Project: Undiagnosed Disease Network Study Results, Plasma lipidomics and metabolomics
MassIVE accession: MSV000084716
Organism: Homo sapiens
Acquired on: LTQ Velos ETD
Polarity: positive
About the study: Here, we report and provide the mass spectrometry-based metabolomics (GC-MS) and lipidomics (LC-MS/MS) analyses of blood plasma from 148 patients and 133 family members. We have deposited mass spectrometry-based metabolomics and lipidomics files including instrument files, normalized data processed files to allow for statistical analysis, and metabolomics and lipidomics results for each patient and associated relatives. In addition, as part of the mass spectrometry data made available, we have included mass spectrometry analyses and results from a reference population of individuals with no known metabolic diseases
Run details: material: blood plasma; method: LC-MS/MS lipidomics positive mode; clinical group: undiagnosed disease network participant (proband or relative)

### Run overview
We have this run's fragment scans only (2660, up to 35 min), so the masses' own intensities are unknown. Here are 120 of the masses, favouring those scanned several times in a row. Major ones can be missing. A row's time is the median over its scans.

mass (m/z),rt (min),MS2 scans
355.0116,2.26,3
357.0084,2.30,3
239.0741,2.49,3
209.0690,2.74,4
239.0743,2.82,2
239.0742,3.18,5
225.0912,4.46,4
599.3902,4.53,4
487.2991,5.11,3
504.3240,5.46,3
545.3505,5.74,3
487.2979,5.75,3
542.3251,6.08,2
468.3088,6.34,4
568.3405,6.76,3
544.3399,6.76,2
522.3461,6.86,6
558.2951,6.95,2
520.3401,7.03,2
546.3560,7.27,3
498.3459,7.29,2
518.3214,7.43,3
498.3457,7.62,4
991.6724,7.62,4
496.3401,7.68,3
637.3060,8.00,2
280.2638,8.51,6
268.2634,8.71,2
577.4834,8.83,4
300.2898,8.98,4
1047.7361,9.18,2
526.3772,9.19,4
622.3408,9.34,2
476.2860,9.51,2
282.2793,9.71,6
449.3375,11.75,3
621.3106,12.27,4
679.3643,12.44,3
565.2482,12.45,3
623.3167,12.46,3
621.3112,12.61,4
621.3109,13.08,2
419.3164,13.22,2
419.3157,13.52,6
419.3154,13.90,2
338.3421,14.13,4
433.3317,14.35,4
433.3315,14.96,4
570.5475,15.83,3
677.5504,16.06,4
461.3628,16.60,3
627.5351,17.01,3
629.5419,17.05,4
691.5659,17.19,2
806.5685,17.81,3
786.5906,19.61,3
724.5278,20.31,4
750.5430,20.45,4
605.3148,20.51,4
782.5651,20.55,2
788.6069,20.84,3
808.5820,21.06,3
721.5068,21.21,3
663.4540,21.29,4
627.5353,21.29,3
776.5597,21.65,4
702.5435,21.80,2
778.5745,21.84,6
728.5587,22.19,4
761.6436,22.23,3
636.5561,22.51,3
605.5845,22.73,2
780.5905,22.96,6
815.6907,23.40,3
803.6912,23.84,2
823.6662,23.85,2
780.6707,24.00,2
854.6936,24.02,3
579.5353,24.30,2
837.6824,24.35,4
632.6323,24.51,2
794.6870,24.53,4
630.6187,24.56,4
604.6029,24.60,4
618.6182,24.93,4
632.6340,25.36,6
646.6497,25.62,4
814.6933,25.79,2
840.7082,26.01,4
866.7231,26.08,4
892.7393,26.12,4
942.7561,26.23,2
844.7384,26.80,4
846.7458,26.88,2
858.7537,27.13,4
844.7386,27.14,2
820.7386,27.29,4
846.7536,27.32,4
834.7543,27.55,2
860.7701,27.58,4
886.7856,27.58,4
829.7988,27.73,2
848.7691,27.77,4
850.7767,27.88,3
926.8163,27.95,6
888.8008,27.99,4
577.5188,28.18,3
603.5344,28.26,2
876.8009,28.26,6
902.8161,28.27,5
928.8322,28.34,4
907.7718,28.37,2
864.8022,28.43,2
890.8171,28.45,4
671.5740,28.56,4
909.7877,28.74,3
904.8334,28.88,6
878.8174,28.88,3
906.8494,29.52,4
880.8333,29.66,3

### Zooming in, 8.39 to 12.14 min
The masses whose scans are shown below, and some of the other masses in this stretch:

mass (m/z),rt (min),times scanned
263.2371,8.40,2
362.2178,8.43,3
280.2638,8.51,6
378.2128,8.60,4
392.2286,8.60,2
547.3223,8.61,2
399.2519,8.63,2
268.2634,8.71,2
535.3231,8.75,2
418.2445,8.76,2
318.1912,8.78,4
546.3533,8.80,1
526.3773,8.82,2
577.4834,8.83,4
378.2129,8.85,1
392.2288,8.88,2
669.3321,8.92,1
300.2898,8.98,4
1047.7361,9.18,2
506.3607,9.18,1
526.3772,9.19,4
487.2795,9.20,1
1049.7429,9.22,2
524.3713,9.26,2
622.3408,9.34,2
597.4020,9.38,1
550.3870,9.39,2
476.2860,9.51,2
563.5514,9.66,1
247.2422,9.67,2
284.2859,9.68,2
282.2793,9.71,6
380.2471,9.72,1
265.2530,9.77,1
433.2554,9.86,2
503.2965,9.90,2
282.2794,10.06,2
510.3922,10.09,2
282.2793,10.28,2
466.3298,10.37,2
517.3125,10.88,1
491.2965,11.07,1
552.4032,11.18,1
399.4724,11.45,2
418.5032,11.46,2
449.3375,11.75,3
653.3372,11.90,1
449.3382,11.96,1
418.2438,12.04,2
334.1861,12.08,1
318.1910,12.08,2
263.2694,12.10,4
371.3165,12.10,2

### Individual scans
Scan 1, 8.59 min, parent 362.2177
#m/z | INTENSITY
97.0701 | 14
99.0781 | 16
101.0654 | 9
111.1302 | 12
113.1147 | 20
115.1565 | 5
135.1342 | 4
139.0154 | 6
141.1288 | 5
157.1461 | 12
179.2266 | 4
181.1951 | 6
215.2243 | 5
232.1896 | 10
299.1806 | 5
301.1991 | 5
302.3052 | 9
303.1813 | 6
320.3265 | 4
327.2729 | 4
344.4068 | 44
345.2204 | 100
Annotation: The ion is C17H32NO7+. This scan alone may not settle the call.

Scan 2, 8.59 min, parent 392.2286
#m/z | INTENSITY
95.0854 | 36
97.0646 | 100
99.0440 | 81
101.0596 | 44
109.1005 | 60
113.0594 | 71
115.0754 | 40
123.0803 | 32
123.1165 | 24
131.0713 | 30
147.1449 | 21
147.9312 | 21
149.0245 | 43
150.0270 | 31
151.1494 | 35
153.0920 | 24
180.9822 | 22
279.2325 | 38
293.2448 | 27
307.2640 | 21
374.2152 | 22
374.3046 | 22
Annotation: Best ion formula, uncertain: C18H34NO8+. Estimated probability 0.52.
Annotated peaks: 95.0854: C7H11+ | 97.0646: C6H9O+ | 99.0440: C5H7O2+ | 101.0596: C5H9O2+ | 109.1005: C8H13+ | 113.0594: C6H9O2+ | 115.0754: C6H11O2+ | 123.0803: C8H11O+ | 123.1165: C9H15+ | 131.0713: C6H11O3+ | 153.0920: C9H13O2+

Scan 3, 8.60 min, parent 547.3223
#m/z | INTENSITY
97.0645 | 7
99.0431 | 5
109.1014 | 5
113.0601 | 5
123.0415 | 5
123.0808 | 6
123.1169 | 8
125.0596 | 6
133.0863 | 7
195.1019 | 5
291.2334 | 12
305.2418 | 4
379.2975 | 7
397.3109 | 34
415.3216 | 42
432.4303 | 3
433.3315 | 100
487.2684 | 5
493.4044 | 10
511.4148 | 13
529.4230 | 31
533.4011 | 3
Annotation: Fragments with one fitting formula: 133.0863 C6H13O3+, 125.0596 C7H9O2+, 123.1169 C9H15+, 123.0808 C8H11O+.

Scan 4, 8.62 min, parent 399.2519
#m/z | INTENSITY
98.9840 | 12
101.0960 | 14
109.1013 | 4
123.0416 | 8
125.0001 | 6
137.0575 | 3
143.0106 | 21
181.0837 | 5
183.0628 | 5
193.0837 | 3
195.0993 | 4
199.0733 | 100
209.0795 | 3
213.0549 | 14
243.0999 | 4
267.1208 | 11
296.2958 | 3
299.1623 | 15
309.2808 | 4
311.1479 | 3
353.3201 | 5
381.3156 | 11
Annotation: [M+H]+ of C18H39O7P, probably Tri(butoxyethyl)phosphate, CCCCOCCOP(=O)(OCCOCCCC)OCCOCCCC. Estimated probability 0.88.
Annotated peaks: 98.9840: H4O4P+ | 101.0960: C6H13O+ | 109.1013: C8H13+ | 125.0001: C2H6O4P+ | 143.0106: C2H8O5P+ | 199.0733: C6H16O5P+ | 299.1623: C12H28O6P+
Possible structures for C18H39O7P [M+H]+ (probability): 0.88 Tri(butoxyethyl)phosphate, CCCCOCCOP(=O)(OCCOCCCC)OCCOCCCC | 0.12 not listed

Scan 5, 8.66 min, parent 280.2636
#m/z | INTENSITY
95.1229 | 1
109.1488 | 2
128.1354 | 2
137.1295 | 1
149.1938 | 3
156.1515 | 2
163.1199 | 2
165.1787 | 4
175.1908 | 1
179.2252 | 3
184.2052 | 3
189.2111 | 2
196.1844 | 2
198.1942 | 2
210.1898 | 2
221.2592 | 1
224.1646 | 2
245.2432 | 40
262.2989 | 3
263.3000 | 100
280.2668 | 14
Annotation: The ion is C18H34NO+. This scan alone may not settle the call. Much of the strong signal is not assigned to this ion.

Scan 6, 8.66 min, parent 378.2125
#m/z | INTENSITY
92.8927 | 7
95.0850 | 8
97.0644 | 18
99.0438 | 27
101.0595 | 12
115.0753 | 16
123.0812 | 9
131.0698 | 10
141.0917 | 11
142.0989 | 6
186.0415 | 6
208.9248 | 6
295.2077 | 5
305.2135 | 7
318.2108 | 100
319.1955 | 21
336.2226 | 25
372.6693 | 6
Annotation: Best ion formula, uncertain: C17H32NO8+. This scan alone may not settle the call.

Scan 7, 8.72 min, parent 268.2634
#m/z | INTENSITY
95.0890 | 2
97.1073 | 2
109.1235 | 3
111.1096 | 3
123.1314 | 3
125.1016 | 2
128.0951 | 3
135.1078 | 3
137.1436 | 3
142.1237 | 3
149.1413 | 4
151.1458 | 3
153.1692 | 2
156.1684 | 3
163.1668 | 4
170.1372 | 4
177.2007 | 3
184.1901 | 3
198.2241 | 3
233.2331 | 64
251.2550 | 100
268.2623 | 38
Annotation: The ion is C17H34NO+. This scan alone may not settle the call. Much of the strong signal is not assigned to this ion.

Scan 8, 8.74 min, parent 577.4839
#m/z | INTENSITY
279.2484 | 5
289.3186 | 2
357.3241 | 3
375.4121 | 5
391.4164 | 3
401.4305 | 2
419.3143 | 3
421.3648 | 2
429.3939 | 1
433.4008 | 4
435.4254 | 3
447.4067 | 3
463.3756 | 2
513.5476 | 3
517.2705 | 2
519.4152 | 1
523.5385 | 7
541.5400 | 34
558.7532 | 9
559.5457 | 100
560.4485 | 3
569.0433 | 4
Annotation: The ion is C36H65O5+. This scan alone may not settle the call. Much of the strong signal is not assigned to this ion.

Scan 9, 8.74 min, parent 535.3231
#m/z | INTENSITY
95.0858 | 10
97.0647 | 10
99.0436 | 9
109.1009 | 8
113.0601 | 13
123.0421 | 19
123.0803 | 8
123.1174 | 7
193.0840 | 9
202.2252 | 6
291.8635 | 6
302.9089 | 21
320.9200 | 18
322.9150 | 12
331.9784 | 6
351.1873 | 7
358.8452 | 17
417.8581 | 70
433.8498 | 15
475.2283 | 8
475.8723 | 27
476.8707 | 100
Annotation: Fragments with one fitting formula: 123.1174 C9H15+, 123.0803 C8H11O+, 113.0601 C6H9O2+, 109.1009 C8H13+, 97.0647 C6H9O+, 95.0858 C7H11+.

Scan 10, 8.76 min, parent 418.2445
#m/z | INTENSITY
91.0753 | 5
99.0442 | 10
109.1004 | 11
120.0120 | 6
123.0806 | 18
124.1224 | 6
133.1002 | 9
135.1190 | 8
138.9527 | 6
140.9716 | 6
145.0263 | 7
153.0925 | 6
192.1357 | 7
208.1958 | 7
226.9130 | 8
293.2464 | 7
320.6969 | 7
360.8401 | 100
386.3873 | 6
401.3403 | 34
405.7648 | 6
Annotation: Best ion formula, uncertain: C20H36NO8+. This scan alone may not settle the call. Much of the strong signal is not assigned to this ion.

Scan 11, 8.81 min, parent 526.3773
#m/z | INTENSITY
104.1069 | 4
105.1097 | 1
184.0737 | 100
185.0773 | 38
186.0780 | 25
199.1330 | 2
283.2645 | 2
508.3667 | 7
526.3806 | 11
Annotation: The ion is C26H55NO7P+. Estimated probability 0.97. Class: Glycerophospholipids. The selected precursor is its M+2 isotope peak.

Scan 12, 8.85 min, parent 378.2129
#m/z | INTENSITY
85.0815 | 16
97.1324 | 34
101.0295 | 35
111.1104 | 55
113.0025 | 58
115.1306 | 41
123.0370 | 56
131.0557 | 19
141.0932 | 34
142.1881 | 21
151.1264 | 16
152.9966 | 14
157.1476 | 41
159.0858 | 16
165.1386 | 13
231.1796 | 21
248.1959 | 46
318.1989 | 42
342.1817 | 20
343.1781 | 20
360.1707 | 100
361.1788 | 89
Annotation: Best ion formula, uncertain: C17H32NO8+. This scan alone may not settle the call.

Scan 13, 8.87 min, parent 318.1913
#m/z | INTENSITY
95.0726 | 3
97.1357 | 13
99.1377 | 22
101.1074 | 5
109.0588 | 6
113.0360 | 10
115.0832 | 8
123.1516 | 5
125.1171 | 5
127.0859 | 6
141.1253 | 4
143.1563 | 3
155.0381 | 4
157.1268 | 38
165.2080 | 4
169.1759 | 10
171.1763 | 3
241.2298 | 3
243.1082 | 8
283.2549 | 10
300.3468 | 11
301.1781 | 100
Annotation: The ion is C15H28NO6+. This scan alone may not settle the call. Much of the strong signal is not assigned to this ion.

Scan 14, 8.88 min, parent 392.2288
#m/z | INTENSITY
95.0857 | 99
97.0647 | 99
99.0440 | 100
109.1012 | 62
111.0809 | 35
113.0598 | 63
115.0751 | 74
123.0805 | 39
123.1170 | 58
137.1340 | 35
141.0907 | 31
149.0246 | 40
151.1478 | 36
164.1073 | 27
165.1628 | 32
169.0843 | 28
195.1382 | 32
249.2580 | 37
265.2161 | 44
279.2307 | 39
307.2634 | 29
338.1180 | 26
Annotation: Best ion formula, uncertain: C18H34NO8+. This scan alone may not settle the call. Estimated probability 0.71.
Annotated peaks: 95.0857: C7H11+ | 97.0647: C6H9O+ | 99.0440: C5H7O2+ | 109.1012: C8H13+ | 111.0809: C7H11O+ | 113.0598: C6H9O2+ | 115.0751: C6H11O2+ | 123.0805: C8H11O+ | 123.1170: C9H15+ | 141.0907: C8H13O2+ | 151.1478: C11H19+ | 164.1073: C10H14NO+ | 195.1382: C12H19O2+ | 265.2161: C17H29O2+

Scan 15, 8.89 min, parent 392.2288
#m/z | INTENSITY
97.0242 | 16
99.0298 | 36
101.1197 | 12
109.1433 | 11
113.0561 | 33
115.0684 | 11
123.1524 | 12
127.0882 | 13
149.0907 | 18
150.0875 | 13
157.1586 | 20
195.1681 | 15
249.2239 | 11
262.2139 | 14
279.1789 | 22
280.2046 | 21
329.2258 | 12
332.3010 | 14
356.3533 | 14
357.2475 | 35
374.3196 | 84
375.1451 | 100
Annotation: Best ion formula, uncertain: C18H34NO8+. This scan alone may not settle the call.

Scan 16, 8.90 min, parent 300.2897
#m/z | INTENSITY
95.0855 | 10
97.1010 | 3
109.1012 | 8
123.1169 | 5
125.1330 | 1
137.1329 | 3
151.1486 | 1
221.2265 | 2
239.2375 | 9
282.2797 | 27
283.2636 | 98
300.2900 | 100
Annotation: [M+H]+ of C18H37NO2; probably Palmitoylethanolamide, CCCCCCCCCCCCCCCC(=O)NCCO or a near isomer. Estimated probability 0.74. Class: Organonitrogen compounds.
Annotated peaks: 95.0855: C7H11+ | 109.1012: C8H13+ | 123.1169: C9H15+ | 239.2375: C16H31O+ (loss of C2H7NO) | 282.2797: C18H36NO+ (loss of H2O) | 283.2636: C18H35O2+ (loss of NH3) | 300.2900: C18H38NO2+ (precursor)

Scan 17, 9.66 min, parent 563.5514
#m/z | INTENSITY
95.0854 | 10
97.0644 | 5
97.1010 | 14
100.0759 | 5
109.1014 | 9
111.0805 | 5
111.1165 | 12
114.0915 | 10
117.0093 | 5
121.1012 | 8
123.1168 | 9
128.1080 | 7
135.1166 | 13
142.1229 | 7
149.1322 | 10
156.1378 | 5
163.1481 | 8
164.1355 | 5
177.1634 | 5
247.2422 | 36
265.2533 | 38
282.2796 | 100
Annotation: The ion is C36H71N2O2+. Estimated probability 1.00. Class: Fatty Acyls.
Annotated peaks: 95.0854: C7H11+ | 97.0644: C6H9O+ | 97.1010: C7H13+ | 100.0759: C5H10NO+ | 109.1014: C8H13+ | 111.0805: C7H11O+ | 111.1165: C8H15+ | 114.0915: C6H12NO+ | 121.1012: C9H13+ | 123.1168: C9H15+ | 128.1080: C7H14NO+ | 135.1166: C10H15+ | 142.1229: C8H16NO+ | 149.1322: C11H17+ | 156.1378: C9H18NO+ | 163.1481: C12H19+ | 177.1634: C13H21+ | 247.2422: C18H31+ | 265.2533: C18H33O+ | 282.2796: C18H36NO+

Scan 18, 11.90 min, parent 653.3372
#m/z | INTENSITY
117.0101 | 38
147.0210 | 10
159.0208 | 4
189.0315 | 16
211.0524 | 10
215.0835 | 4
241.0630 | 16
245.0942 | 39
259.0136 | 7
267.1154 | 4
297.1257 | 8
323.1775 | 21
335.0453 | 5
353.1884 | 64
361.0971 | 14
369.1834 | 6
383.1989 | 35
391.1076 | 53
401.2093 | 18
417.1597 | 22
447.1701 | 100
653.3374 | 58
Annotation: Best ion formula, uncertain: C34H55O8P2+. Estimated probability 0.57.
Annotated peaks: 147.0210: C5H8O3P+ | 159.0208: C6H8O3P+ | 189.0315: C7H10O4P+ | 211.0524: C10H12O3P+ | 241.0630: C11H14O4P+ | 245.0942: C11H18O4P+ | 259.0136: C6H13O7P2+ | 267.1154: C14H20O3P+ | 297.1257: C15H22O4P+ | 323.1775: C18H28O3P+ | 335.0453: C12H17O7P2+ | 353.1884: C19H30O4P+ | 361.0971: C15H23O6P2+ | 369.1834: C19H30O5P+ | 383.1989: C20H32O5P+ | 391.1076: C16H25O7P2+ | 417.1597: C19H31O6P2+ | 447.1701: C20H33O7P2+ | 653.3374: C34H55O8P2+ (precursor)

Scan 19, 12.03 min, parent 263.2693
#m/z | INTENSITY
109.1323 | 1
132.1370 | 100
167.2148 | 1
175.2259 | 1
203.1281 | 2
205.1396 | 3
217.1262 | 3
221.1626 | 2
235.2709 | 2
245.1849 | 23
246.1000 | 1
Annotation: Best ion formula, uncertain: C14H35N2O2+. This scan alone may not settle the call.

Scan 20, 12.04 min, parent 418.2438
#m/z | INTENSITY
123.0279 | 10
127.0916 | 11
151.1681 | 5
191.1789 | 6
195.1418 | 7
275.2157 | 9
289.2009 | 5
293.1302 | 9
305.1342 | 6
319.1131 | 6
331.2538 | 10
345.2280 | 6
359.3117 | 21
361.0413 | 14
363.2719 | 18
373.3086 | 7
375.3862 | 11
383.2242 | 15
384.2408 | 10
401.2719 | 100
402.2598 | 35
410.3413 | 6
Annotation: Best ion formula, uncertain: C20H36NO8+. This scan alone may not settle the call. Much of the strong signal is not assigned to this ion.

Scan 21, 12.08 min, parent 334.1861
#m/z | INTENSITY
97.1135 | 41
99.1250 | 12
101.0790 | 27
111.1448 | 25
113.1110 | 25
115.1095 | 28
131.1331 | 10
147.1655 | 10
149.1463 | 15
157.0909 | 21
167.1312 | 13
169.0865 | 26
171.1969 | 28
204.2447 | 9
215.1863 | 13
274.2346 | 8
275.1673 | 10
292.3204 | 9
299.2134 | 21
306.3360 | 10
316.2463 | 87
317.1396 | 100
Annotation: The ion is C15H28NO7+. This scan alone may not settle the call.

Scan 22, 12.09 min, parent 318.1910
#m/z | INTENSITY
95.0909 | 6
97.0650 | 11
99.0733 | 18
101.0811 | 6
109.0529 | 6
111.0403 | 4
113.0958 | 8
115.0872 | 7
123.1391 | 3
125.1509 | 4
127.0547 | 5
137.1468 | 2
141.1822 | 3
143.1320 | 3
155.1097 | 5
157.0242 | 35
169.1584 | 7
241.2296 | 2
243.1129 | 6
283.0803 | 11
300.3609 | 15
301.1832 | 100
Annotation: The ion is C15H28NO6+. This scan alone may not settle the call. Much of the strong signal is not assigned to this ion.

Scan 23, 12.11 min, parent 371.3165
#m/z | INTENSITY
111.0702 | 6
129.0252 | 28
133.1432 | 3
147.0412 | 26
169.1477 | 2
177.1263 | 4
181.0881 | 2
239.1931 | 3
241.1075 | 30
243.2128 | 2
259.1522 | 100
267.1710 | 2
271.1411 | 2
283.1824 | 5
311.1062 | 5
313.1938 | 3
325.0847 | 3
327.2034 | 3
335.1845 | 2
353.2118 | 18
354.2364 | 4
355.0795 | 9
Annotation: The ion is C22H43O4+. This scan alone may not settle the call. Much of the strong signal is not assigned to this ion.

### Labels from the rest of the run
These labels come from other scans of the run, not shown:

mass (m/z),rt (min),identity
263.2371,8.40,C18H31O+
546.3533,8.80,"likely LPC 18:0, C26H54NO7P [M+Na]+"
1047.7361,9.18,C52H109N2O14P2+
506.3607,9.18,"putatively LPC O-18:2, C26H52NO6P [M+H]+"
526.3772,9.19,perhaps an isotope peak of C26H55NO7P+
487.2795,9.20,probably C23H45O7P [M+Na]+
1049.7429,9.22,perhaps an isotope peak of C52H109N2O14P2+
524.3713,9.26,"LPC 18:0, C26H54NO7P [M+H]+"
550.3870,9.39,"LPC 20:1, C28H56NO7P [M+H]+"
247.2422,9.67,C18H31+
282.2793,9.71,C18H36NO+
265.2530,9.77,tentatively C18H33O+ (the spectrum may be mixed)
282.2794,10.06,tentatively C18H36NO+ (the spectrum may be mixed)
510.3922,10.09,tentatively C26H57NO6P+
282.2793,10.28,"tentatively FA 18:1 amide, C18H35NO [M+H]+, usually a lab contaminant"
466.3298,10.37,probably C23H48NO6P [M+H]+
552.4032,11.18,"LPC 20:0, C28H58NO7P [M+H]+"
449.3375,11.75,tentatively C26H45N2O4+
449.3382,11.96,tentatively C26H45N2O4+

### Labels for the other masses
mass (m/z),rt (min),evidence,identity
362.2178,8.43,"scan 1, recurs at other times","probably C17H32NO7+ (perhaps background, or a peak's tail)"
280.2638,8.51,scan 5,probably C18H34NO+ (the spectrum may be mixed)
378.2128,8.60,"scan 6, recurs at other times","tentatively C17H32NO8+ (perhaps background, or a peak's tail)"
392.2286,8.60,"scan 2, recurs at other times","tentatively C18H34NO8+ (perhaps background, or a peak's tail)"
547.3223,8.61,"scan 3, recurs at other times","unlabelled (perhaps background, or a peak's tail)"
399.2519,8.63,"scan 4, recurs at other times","likely Tri(butoxyethyl)phosphate, C18H39O7P [M+H]+, usually a lab contaminant (perhaps background, or a peak's tail)"
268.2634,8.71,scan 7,probably C17H34NO+ (the spectrum may be mixed)
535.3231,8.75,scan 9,unlabelled
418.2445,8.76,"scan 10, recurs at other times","tentatively C20H36NO8+ (the spectrum may be mixed) (perhaps background, or a peak's tail)"
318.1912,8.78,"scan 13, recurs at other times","probably C15H28NO6+ (the spectrum may be mixed) (perhaps background, or a peak's tail)"
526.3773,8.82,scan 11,perhaps an isotope peak of C26H55NO7P+
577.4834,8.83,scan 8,probably C36H65O5+ (the spectrum may be mixed)
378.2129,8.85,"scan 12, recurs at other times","tentatively C17H32NO8+ (perhaps background, or a peak's tail)"
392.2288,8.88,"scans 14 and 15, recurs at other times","tentatively C18H34NO8+ (perhaps background, or a peak's tail)"
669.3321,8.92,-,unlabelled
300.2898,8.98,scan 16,"likely Palmitoylethanolamide or an isomer, C18H37NO2 [M+H]+"
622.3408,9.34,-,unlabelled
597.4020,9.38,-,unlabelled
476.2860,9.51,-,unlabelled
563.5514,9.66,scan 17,C36H71N2O2+
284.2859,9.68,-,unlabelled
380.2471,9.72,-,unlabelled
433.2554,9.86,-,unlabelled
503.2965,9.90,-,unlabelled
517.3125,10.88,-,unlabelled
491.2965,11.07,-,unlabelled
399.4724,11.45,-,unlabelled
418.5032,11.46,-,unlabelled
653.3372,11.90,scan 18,tentatively C34H55O8P2+
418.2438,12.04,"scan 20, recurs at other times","tentatively C20H36NO8+ (the spectrum may be mixed) (perhaps background, or a peak's tail)"
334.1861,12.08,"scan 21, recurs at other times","probably C15H28NO7+ (perhaps background, or a peak's tail)"
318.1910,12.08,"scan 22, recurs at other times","probably C15H28NO6+ (the spectrum may be mixed) (perhaps background, or a peak's tail)"
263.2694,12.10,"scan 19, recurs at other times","tentatively C14H35N2O2+ (perhaps background, or a peak's tail)"
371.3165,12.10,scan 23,probably C22H43O4+ (the spectrum may be mixed)